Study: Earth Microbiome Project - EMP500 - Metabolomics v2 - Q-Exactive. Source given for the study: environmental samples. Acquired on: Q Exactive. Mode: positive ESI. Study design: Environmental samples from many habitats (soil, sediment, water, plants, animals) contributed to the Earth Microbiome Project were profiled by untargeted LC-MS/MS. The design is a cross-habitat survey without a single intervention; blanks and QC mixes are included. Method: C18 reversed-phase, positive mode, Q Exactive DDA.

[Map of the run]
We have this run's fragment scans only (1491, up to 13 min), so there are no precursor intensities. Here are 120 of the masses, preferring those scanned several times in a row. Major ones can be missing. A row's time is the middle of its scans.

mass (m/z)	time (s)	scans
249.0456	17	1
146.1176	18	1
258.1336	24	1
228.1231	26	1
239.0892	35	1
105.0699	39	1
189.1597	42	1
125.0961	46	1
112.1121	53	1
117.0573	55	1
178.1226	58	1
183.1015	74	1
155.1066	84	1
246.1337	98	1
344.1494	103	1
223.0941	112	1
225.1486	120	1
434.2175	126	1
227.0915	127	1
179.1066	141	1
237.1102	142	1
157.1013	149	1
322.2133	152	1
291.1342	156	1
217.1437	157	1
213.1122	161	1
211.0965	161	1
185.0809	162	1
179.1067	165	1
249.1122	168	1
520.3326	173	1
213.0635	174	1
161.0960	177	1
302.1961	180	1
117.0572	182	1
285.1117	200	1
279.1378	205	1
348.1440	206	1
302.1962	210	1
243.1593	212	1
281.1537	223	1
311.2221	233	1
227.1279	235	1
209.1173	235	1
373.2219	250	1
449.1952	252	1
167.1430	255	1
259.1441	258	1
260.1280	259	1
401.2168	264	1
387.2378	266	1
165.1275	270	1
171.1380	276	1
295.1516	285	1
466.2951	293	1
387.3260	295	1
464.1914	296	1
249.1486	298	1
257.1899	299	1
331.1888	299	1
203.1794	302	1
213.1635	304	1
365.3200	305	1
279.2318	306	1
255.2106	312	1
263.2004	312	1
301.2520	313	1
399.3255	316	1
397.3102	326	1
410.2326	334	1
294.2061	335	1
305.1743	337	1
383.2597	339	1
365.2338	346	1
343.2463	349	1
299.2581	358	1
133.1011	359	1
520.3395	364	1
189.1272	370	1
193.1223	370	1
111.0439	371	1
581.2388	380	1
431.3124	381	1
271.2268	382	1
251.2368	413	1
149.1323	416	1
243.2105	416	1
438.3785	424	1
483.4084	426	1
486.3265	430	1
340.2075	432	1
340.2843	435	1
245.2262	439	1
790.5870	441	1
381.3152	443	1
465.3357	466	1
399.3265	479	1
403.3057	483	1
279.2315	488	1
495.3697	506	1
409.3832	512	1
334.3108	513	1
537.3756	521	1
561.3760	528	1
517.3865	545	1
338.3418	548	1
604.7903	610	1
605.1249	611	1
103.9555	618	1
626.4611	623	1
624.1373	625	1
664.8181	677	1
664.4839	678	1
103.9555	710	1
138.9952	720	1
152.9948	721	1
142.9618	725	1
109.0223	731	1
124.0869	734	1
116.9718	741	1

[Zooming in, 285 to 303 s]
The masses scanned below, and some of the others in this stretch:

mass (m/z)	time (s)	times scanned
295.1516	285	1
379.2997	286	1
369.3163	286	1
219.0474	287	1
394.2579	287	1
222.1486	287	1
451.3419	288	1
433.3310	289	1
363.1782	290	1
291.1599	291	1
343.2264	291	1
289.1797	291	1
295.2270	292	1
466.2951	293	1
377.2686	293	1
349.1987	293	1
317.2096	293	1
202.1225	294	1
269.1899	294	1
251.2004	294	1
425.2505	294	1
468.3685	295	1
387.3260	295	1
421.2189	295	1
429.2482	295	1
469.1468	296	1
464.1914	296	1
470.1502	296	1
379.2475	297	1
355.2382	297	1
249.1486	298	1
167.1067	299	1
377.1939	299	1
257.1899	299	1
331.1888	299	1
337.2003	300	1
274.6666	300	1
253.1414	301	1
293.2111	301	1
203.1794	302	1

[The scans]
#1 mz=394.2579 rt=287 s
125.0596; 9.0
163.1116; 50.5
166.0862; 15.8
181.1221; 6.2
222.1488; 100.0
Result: Best ion formula, uncertain: C22H36NO5+.
Fragment ions:
- m/z 222.1488 C13H20NO2+
- m/z 181.1221 C11H17O2+
- m/z 166.0862 C9H12NO2+
- m/z 163.1116 C11H15O+
- m/z 125.0596 C7H9O2+

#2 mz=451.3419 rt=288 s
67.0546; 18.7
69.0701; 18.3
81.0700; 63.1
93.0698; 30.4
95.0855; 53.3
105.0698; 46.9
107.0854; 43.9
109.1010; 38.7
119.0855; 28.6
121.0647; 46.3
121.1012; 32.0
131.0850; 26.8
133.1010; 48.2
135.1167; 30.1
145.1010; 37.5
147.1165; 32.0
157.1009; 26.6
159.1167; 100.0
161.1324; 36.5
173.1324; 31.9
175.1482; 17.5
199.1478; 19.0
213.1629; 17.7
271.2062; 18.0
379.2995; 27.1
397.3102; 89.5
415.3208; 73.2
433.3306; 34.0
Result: Ion formula C27H47O5+; adduct and structure open. Likely class: Steroids and steroid derivatives.
Fragment ions:
- m/z 433.3306 C27H45O4+
- m/z 415.3208 C27H43O3+
- m/z 397.3102 C27H41O2+
- m/z 379.2995 C27H39O+
- m/z 213.1629 C16H21+
- m/z 199.1478 C15H19+
- m/z 175.1482 C13H19+
- m/z 173.1324 C13H17+
- m/z 161.1324 C12H17+
- m/z 159.1167 C12H15+
- m/z 157.1009 C12H13+
- m/z 147.1165 C11H15+
- m/z 145.1010 C11H13+
- m/z 135.1167 C10H15+
- m/z 133.1010 C10H13+
- m/z 131.0850 C10H11+
- m/z 121.0647 C8H9O+
- m/z 119.0855 C9H11+
- m/z 109.1010 C8H13+
- m/z 107.0854 C8H11+
- m/z 105.0698 C8H9+
- m/z 95.0855 C7H11+
- m/z 93.0698 C7H9+
- m/z 81.0700 C6H9+
- m/z 69.0701 C5H9+
- m/z 67.0546 C5H7+

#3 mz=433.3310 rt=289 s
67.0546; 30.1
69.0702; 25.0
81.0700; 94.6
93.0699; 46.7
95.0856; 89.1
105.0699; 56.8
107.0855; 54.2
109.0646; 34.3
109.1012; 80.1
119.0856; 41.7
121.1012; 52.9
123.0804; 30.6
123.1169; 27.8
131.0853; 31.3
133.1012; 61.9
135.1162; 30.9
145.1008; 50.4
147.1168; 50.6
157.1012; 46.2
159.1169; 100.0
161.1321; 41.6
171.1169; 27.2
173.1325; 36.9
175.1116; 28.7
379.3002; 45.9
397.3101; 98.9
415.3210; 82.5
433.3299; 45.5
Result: Level 3: related to the [M+H-H2O]+ ion of cholestan-6-oxo-3,5-diol (LMST01010126), CC(C)CCCC(C)C1CCC2C3CC(=O)C4(O)CC(O)CCC4(C)C3CCC12C, with +O2 (+31.9898 Da). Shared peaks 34, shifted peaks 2. Ion formula C27H45O4+. Suggests two more oxygens. The formula is firmer than the structure.
Fragment ions:
- m/z 433.3299 precursor
- m/z 415.3210 C27H43O3+
- m/z 397.3101 C27H41O2+
- m/z 175.1116 C12H15O+
- m/z 173.1325 C13H17+
- m/z 171.1169 C13H15+
- m/z 161.1321 C12H17+
- m/z 159.1169 C12H15+
- m/z 157.1012 C12H13+
- m/z 147.1168 C11H15+
- m/z 145.1008 C11H13+
- m/z 135.1162 C10H15+
- m/z 133.1012 C10H13+
- m/z 131.0853 C10H11+
- m/z 123.1169 C9H15+
- m/z 119.0856 C9H11+
- m/z 109.1012 C8H13+
- m/z 107.0855 C8H11+
- m/z 105.0699 C8H9+
- m/z 95.0856 C7H11+
- m/z 93.0699 C7H9+
- m/z 81.0700 C6H9+
- m/z 69.0702 C5H9+
- m/z 67.0546 C5H7+

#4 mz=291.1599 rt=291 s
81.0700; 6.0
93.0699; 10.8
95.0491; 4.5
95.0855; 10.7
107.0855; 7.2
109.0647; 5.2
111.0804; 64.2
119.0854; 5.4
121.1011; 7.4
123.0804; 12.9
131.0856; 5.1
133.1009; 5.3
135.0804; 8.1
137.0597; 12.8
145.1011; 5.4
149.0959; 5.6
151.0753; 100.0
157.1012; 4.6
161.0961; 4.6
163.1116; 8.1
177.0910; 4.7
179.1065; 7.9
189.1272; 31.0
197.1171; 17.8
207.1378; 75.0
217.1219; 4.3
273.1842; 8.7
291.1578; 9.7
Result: Best ion formula, uncertain: C17H23O4+. Another ion of the same compound would help confirm this.
Fragment ions:
- m/z 291.1578 precursor
- m/z 217.1219 C14H17O2+
- m/z 207.1378 C13H19O2+
- m/z 197.1171 C11H17O3+
- m/z 189.1272 C13H17O+
- m/z 179.1065 C11H15O2+
- m/z 177.0910 C11H13O2+
- m/z 163.1116 C11H15O+
- m/z 161.0961 C11H13O+
- m/z 157.1012 C12H13+
- m/z 151.0753 C9H11O2+
- m/z 149.0959 C10H13O+
- m/z 145.1011 C11H13+
- m/z 137.0597 C8H9O2+
- m/z 135.0804 C9H11O+
- m/z 133.1009 C10H13+
- m/z 131.0856 C10H11+
- m/z 123.0804 C8H11O+
- m/z 119.0854 C9H11+
- m/z 111.0804 C7H11O+
- m/z 109.0647 C7H9O+
- m/z 107.0855 C8H11+
- m/z 95.0855 C7H11+
- m/z 95.0491 C6H7O+
- m/z 93.0699 C7H9+
- m/z 81.0700 C6H9+

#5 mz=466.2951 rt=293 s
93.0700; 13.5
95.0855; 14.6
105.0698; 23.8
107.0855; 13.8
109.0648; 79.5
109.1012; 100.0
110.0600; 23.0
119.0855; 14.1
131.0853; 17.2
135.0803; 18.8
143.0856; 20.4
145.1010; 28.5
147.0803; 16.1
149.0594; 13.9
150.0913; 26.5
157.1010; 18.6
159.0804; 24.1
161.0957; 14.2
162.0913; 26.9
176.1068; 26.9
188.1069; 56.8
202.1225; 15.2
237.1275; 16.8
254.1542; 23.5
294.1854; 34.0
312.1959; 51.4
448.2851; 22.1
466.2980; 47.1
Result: Ion formula C29H40NO4+; adduct and structure open.
Fragment ions:
- m/z 466.2980 precursor
- m/z 448.2851 C29H38NO3+
- m/z 312.1959 C20H26NO2+
- m/z 294.1854 C20H24NO+
- m/z 254.1542 C17H20NO+
- m/z 237.1275 C17H17O+
- m/z 202.1225 C13H16NO+
- m/z 188.1069 C12H14NO+
- m/z 176.1068 C11H14NO+
- m/z 162.0913 C10H12NO+
- m/z 161.0957 C11H13O+
- m/z 159.0804 C11H11O+
- m/z 157.1010 C12H13+
- m/z 150.0913 C9H12NO+
- m/z 149.0594 C9H9O2+
- m/z 147.0803 C10H11O+
- m/z 145.1010 C11H13+
- m/z 143.0856 C11H11+
- m/z 135.0803 C9H11O+
- m/z 131.0853 C10H11+
- m/z 119.0855 C9H11+
- m/z 110.0600 C6H8NO+
- m/z 109.1012 C8H13+
- m/z 109.0648 C7H9O+
- m/z 107.0855 C8H11+
- m/z 105.0698 C8H9+
- m/z 95.0855 C7H11+
- m/z 93.0700 C7H9+

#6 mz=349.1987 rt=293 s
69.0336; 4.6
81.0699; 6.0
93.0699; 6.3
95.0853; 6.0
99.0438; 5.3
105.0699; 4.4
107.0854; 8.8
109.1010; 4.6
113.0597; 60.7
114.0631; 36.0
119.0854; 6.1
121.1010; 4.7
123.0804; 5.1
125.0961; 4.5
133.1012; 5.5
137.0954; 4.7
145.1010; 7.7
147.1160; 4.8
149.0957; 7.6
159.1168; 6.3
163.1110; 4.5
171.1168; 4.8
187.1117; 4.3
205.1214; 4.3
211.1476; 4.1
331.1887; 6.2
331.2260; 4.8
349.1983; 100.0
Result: Best ion formula, uncertain: C18H30NaO5+. The call may need more than this one scan.
Fragment ions:
- m/z 349.1983 precursor
- m/z 331.1887 C18H28NaO4+
- m/z 211.1476 C16H19+
- m/z 205.1214 C13H17O2+
- m/z 187.1117 C13H15O+
- m/z 171.1168 C13H15+
- m/z 163.1110 C11H15O+
- m/z 159.1168 C12H15+
- m/z 149.0957 C10H13O+
- m/z 147.1160 C11H15+
- m/z 145.1010 C11H13+
- m/z 137.0954 C9H13O+
- m/z 133.1012 C10H13+
- m/z 125.0961 C8H13O+
- m/z 123.0804 C8H11O+
- m/z 119.0854 C9H11+
- m/z 113.0597 C6H9O2+
- m/z 109.1010 C8H13+
- m/z 107.0854 C8H11+
- m/z 105.0699 C8H9+
- m/z 99.0438 C5H7O2+
- m/z 95.0853 C7H11+
- m/z 93.0699 C7H9+
- m/z 81.0699 C6H9+
- m/z 69.0336 C4H5O+

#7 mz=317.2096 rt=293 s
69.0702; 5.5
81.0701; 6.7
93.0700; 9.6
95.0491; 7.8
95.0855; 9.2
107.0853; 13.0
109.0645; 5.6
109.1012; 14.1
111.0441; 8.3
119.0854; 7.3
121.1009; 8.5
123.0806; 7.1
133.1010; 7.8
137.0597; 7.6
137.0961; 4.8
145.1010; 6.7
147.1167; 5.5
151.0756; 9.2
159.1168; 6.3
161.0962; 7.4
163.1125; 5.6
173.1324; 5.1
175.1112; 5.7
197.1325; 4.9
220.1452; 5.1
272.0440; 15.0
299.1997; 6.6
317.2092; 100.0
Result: Best ion formula, uncertain: C18H30NaO3+. Another ion of the same compound would help confirm this.
Fragment ions:
- m/z 317.2092 precursor
- m/z 220.1452 C14H20O2+•
- m/z 197.1325 C15H17+
- m/z 175.1112 C12H15O+
- m/z 173.1324 C13H17+
- m/z 163.1125 C11H15O+
- m/z 161.0962 C11H13O+
- m/z 159.1168 C12H15+
- m/z 151.0756 C9H11O2+
- m/z 147.1167 C11H15+
- m/z 145.1010 C11H13+
- m/z 137.0961 C9H13O+
- m/z 137.0597 C8H9O2+
- m/z 133.1010 C10H13+
- m/z 123.0806 C8H11O+
- m/z 119.0854 C9H11+
- m/z 111.0441 C6H7O2+
- m/z 109.1012 C8H13+
- m/z 109.0645 C7H9O+
- m/z 107.0853 C8H11+
- m/z 95.0855 C7H11+
- m/z 95.0491 C6H7O+
- m/z 93.0700 C7H9+
- m/z 81.0701 C6H9+
- m/z 69.0702 C5H9+

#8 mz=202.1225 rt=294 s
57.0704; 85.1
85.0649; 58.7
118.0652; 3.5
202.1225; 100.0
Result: Ion formula C13H16NO+; adduct and structure open.
Fragment ions:
- m/z 202.1225 precursor
- m/z 118.0652 C8H8N+
- m/z 85.0649 C5H9O+
- m/z 57.0704 C4H9+

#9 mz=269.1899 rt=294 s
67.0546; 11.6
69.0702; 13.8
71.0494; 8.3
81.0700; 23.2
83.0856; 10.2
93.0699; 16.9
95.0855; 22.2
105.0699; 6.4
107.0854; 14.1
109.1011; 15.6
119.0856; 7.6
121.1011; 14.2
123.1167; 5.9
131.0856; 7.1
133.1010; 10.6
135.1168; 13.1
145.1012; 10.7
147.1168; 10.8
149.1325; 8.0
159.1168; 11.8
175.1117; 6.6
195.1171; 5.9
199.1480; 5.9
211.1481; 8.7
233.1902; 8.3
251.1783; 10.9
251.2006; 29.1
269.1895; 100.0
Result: Ion formula C19H25O+; adduct and structure open.
Fragment ions:
- m/z 269.1895 precursor
- m/z 211.1481 C16H19+
- m/z 199.1480 C15H19+
- m/z 195.1171 C15H15+
- m/z 175.1117 C12H15O+
- m/z 159.1168 C12H15+
- m/z 149.1325 C11H17+
- m/z 147.1168 C11H15+
- m/z 145.1012 C11H13+
- m/z 135.1168 C10H15+
- m/z 133.1010 C10H13+
- m/z 131.0856 C10H11+
- m/z 123.1167 C9H15+
- m/z 119.0856 C9H11+
- m/z 109.1011 C8H13+
- m/z 107.0854 C8H11+
- m/z 105.0699 C8H9+
- m/z 95.0855 C7H11+
- m/z 93.0699 C7H9+
- m/z 83.0856 C6H11+
- m/z 81.0700 C6H9+
- m/z 71.0494 C4H7O+
- m/z 69.0702 C5H9+
- m/z 67.0546 C5H7+

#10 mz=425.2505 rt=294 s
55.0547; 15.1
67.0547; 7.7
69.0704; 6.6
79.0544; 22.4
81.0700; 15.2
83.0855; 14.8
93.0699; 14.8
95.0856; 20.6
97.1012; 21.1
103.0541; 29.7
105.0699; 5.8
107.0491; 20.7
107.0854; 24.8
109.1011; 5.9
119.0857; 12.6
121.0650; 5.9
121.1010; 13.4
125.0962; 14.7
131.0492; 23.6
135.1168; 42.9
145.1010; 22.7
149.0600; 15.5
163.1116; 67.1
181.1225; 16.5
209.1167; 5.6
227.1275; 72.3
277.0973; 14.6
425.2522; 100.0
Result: Low-mass fragments fit 163.1116 C11H15O+, 145.1010 C11H13+, 135.1168 C10H15+, 125.0962 C8H13O+, 121.0650 C8H9O+, 119.0857 C9H11+, 109.1011 C8H13+, 107.0854 C8H11+, 107.0491 C7H7O+, 105.0699 C8H9+, 103.0541 C8H7+, 97.1012 C7H13+, 95.0856 C7H11+, 93.0699 C7H9+, 83.0855 C6H11+, 81.0700 C6H9+, 79.0544 C6H7+, 69.0704 C5H9+, 67.0547 C5H7+, 55.0547 C4H7+. Formula candidates: C21H38NaO7+, score 0.11. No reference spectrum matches.

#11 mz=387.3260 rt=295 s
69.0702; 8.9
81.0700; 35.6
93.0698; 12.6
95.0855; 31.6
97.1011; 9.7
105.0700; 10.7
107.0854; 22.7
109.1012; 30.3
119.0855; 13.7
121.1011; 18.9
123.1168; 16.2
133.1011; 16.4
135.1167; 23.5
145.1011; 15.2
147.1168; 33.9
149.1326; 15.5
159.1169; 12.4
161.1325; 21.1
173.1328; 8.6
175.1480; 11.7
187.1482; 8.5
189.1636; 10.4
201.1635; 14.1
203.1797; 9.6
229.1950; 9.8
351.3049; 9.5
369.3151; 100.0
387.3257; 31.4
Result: Level 3: related to the [M+H-H2O]+ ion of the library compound, CCOC(=O)CCC(C)C1CCC2C3CCC4CC(O)CCC4(C)C3CC(O)C12C, with -O (-15.9949 Da). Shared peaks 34, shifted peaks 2. Ion formula C26H43O2+. Treat the relationship as a lead only.
Fragment ions:
- m/z 387.3257 precursor
- m/z 369.3151 C26H41O+
- m/z 229.1950 C17H25+
- m/z 203.1797 C15H23+
- m/z 201.1635 C15H21+
- m/z 189.1636 C14H21+
- m/z 187.1482 C14H19+
- m/z 175.1480 C13H19+
- m/z 173.1328 C13H17+
- m/z 161.1325 C12H17+
- m/z 159.1169 C12H15+
- m/z 149.1326 C11H17+
- m/z 147.1168 C11H15+
- m/z 145.1011 C11H13+
- m/z 135.1167 C10H15+
- m/z 133.1011 C10H13+
- m/z 123.1168 C9H15+
- m/z 119.0855 C9H11+
- m/z 109.1012 C8H13+
- m/z 107.0854 C8H11+
- m/z 105.0700 C8H9+
- m/z 95.0855 C7H11+
- m/z 93.0698 C7H9+
- m/z 81.0700 C6H9+
- m/z 69.0702 C5H9+

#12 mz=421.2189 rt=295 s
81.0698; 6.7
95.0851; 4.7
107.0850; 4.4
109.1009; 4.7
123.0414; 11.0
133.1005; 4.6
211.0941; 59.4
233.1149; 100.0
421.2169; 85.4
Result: Low-mass fragments fit 81.0698 C6H9+. Formula candidates: C21H34NaO7+, score 0.16. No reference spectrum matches.

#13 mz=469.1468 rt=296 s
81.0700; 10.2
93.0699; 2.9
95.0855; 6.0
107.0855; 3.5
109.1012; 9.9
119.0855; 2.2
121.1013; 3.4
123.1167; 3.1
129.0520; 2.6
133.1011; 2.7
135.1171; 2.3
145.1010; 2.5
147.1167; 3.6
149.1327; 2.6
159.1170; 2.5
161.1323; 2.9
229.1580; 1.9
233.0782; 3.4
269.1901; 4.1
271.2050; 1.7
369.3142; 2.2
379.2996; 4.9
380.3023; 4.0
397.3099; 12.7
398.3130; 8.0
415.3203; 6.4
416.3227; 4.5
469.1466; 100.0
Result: Ion C23H26NaO9+, likely [M+Na]+ of C23H26O9; structure open. Likely class: Benzene and substituted derivatives. Another ion of the same compound would help confirm this.
Fragment ions:
- m/z 469.1466 precursor
- m/z 269.1901 C19H25O+
- m/z 233.0782 C11H14NaO4+
- m/z 229.1580 C16H21O+
- m/z 161.1323 C12H17+
- m/z 159.1170 C12H15+
- m/z 149.1327 C11H17+
- m/z 147.1167 C11H15+
- m/z 145.1010 C11H13+
- m/z 135.1171 C10H15+
- m/z 133.1011 C10H13+
- m/z 129.0520 C4H10NaO3+
- m/z 123.1167 C9H15+
- m/z 119.0855 C9H11+
- m/z 109.1012 C8H13+
- m/z 107.0855 C8H11+
- m/z 95.0855 C7H11+
- m/z 93.0699 C7H9+
- m/z 81.0700 C6H9+

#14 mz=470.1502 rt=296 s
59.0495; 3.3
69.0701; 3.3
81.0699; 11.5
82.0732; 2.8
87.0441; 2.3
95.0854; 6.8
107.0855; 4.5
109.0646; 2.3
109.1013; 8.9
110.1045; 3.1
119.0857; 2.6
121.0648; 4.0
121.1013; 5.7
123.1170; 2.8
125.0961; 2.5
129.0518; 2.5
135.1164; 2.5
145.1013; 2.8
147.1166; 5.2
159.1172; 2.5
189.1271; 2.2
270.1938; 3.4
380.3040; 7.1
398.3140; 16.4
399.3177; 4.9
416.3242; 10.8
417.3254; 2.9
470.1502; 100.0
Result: Low-mass fragments fit 159.1172 C12H15+, 147.1166 C11H15+, 145.1013 C11H13+, 135.1164 C10H15+, 125.0961 C8H13O+, 123.1170 C9H15+, 121.0648 C8H9O+, 119.0857 C9H11+, 109.1013 C8H13+, 109.0646 C7H9O+, 107.0855 C8H11+, 95.0854 C7H11+, 87.0441 C4H7O2+, 81.0699 C6H9+, 69.0701 C5H9+, 59.0495 C3H7O+. No confident formula. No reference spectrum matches.

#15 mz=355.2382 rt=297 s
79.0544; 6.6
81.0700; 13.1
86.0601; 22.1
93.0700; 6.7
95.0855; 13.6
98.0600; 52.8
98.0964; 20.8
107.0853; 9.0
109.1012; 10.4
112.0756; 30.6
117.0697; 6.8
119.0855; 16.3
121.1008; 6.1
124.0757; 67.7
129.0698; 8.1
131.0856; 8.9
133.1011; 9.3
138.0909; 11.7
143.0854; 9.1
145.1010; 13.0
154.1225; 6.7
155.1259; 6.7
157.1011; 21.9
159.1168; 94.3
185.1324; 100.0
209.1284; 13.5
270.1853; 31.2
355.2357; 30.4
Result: Best ion formula, uncertain: C22H31N2O2+. A better scan would help confirm this.
Fragment ions:
- m/z 355.2357 precursor
- m/z 270.1853 C18H24NO+
- m/z 209.1284 C11H17N2O2+
- m/z 185.1324 C14H17+
- m/z 159.1168 C12H15+
- m/z 157.1011 C12H13+
- m/z 154.1225 C9H16NO+
- m/z 145.1010 C11H13+
- m/z 143.0854 C11H11+
- m/z 138.0909 C8H12NO+
- m/z 133.1011 C10H13+
- m/z 131.0856 C10H11+
- m/z 129.0698 C10H9+
- m/z 124.0757 C7H10NO+
- m/z 119.0855 C9H11+
- m/z 117.0697 C9H9+
- m/z 112.0756 C6H10NO+
- m/z 109.1012 C8H13+
- m/z 107.0853 C8H11+
- m/z 98.0964 C6H12N+
- m/z 98.0600 C5H8NO+
- m/z 95.0855 C7H11+
- m/z 93.0700 C7H9+
- m/z 86.0601 C4H8NO+
- m/z 81.0700 C6H9+
- m/z 79.0544 C6H7+

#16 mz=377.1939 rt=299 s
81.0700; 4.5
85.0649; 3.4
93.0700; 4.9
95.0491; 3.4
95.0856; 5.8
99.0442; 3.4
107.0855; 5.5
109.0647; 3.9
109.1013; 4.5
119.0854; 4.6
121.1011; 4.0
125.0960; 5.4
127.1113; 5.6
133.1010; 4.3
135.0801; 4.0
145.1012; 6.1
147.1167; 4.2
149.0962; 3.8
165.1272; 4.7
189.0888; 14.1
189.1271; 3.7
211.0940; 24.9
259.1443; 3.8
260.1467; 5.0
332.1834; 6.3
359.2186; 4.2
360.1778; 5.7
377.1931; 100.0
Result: Best ion formula, uncertain: C19H30NaO6+. Another ion of the same compound would help confirm this.
Fragment ions:
- m/z 377.1931 precursor
- m/z 211.0940 C9H16NaO4+
- m/z 189.1271 C13H17O+
- m/z 189.0888 C10H14NaO2+
- m/z 165.1272 C11H17O+
- m/z 149.0962 C10H13O+
- m/z 147.1167 C11H15+
- m/z 145.1012 C11H13+
- m/z 135.0801 C9H11O+
- m/z 133.1010 C10H13+
- m/z 127.1113 C8H15O+
- m/z 125.0960 C8H13O+
- m/z 119.0854 C9H11+
- m/z 109.1013 C8H13+
- m/z 109.0647 C7H9O+
- m/z 107.0855 C8H11+
- m/z 99.0442 C5H7O2+
- m/z 95.0856 C7H11+
- m/z 95.0491 C6H7O+
- m/z 93.0700 C7H9+
- m/z 85.0649 C5H9O+
- m/z 81.0700 C6H9+

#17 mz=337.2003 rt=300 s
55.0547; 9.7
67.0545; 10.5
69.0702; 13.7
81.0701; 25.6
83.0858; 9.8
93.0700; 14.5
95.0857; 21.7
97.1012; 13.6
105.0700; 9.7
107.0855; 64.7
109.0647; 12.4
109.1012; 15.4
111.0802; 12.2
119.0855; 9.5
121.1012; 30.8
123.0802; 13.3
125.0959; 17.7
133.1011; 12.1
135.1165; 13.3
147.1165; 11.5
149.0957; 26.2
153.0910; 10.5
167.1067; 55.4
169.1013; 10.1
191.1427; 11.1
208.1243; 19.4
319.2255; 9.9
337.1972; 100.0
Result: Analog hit: FA 18:3;O2 | [M+H-H2O]+ | delta +43.9898 | +CO2. (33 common, 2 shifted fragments) That gives C19H29O5+. Reads as a carboxyl group added. The formula is firmer than the structure.
Fragment ions:
- m/z 337.1972 precursor
- m/z 167.1067 C10H15O2+
- m/z 153.0910 C9H13O2+
- m/z 149.0957 C10H13O+
- m/z 147.1165 C11H15+
- m/z 135.1165 C10H15+
- m/z 133.1011 C10H13+
- m/z 125.0959 C8H13O+
- m/z 123.0802 C8H11O+
- m/z 119.0855 C9H11+
- m/z 111.0802 C7H11O+
- m/z 109.1012 C8H13+
- m/z 109.0647 C7H9O+
- m/z 107.0855 C8H11+
- m/z 105.0700 C8H9+
- m/z 97.1012 C7H13+
- m/z 95.0857 C7H11+
- m/z 93.0700 C7H9+
- m/z 83.0858 C6H11+
- m/z 81.0701 C6H9+
- m/z 69.0702 C5H9+
- m/z 67.0545 C5H7+
- m/z 55.0547 C4H7+

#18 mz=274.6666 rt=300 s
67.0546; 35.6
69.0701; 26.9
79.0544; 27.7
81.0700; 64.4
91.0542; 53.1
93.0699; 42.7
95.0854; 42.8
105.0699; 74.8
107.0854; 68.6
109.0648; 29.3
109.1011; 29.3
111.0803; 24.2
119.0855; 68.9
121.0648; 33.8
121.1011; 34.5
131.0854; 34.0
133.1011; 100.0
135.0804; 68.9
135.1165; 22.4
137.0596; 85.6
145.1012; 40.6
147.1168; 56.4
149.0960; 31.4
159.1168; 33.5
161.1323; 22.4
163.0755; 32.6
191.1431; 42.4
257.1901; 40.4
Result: Low-mass fragments fit 69.0701 C5H9+, 67.0546 C5H7+. No confident formula. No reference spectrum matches.

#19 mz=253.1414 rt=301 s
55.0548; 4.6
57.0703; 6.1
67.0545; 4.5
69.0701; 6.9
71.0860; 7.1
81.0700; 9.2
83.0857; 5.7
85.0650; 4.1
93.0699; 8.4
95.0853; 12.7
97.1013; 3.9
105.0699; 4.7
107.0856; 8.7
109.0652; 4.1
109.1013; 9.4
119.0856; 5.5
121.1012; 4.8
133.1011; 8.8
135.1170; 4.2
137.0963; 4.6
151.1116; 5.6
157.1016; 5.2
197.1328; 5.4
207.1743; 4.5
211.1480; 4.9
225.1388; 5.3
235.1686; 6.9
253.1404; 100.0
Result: Best ion formula, uncertain: C12H22NaO4+.
Fragment ions:
- m/z 253.1404 precursor
- m/z 157.1016 C12H13+
- m/z 151.1116 C10H15O+
- m/z 137.0963 C9H13O+
- m/z 135.1170 C10H15+
- m/z 133.1011 C10H13+
- m/z 119.0856 C9H11+
- m/z 109.1013 C8H13+
- m/z 109.0652 C7H9O+
- m/z 107.0856 C8H11+
- m/z 105.0699 C8H9+
- m/z 97.1013 C7H13+
- m/z 95.0853 C7H11+
- m/z 93.0699 C7H9+
- m/z 85.0650 C5H9O+
- m/z 83.0857 C6H11+
- m/z 81.0700 C6H9+
- m/z 71.0860 C5H11+
- m/z 69.0701 C5H9+
- m/z 67.0545 C5H7+
- m/z 57.0703 C4H9+
- m/z 55.0548 C4H7+

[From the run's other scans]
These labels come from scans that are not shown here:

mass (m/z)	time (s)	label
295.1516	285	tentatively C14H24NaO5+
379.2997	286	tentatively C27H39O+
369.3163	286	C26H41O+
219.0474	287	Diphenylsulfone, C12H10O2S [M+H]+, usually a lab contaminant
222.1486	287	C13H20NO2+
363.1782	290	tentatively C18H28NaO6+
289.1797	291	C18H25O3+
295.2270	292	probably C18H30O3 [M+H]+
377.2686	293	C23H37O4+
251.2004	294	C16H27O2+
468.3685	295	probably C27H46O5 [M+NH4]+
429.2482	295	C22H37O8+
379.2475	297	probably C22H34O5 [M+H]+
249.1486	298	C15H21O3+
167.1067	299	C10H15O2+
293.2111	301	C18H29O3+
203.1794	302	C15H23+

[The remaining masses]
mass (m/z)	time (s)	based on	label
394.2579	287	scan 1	tentatively C22H36NO5+
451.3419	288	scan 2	C27H47O5+
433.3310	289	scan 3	C27H45O4+
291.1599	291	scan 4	tentatively C17H23O4+
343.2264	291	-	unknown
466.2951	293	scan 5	C29H40NO4+
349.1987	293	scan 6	tentatively C18H30NaO5+
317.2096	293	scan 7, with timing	probably [M+Na]+ of the molecule that gives 295.2270 (C18H30O3)
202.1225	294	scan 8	C13H16NO+
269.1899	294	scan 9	C19H25O+
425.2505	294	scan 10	unknown
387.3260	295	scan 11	C26H43O2+
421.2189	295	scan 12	unknown
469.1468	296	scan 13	probably C23H26O9 [M+Na]+
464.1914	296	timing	probably [M+NH4]+ of the molecule that gives 469.1468 (C23H26O9)
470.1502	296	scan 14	unknown
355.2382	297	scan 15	tentatively C22H31N2O2+
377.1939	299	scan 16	tentatively C19H30NaO6+
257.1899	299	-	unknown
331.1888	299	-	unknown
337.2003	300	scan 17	C19H29O5+
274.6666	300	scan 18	unknown
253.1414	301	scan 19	tentatively C12H22NaO4+

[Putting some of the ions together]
- At 292 s, 2 masses probably come from one molecule, C18H30O3: 295.2270 [M+H]+ and 317.2096 [M+Na]+.
- At 296 s, 2 masses probably come from one molecule, C23H26O9: 469.1468 [M+Na]+ and 464.1914 [M+NH4]+.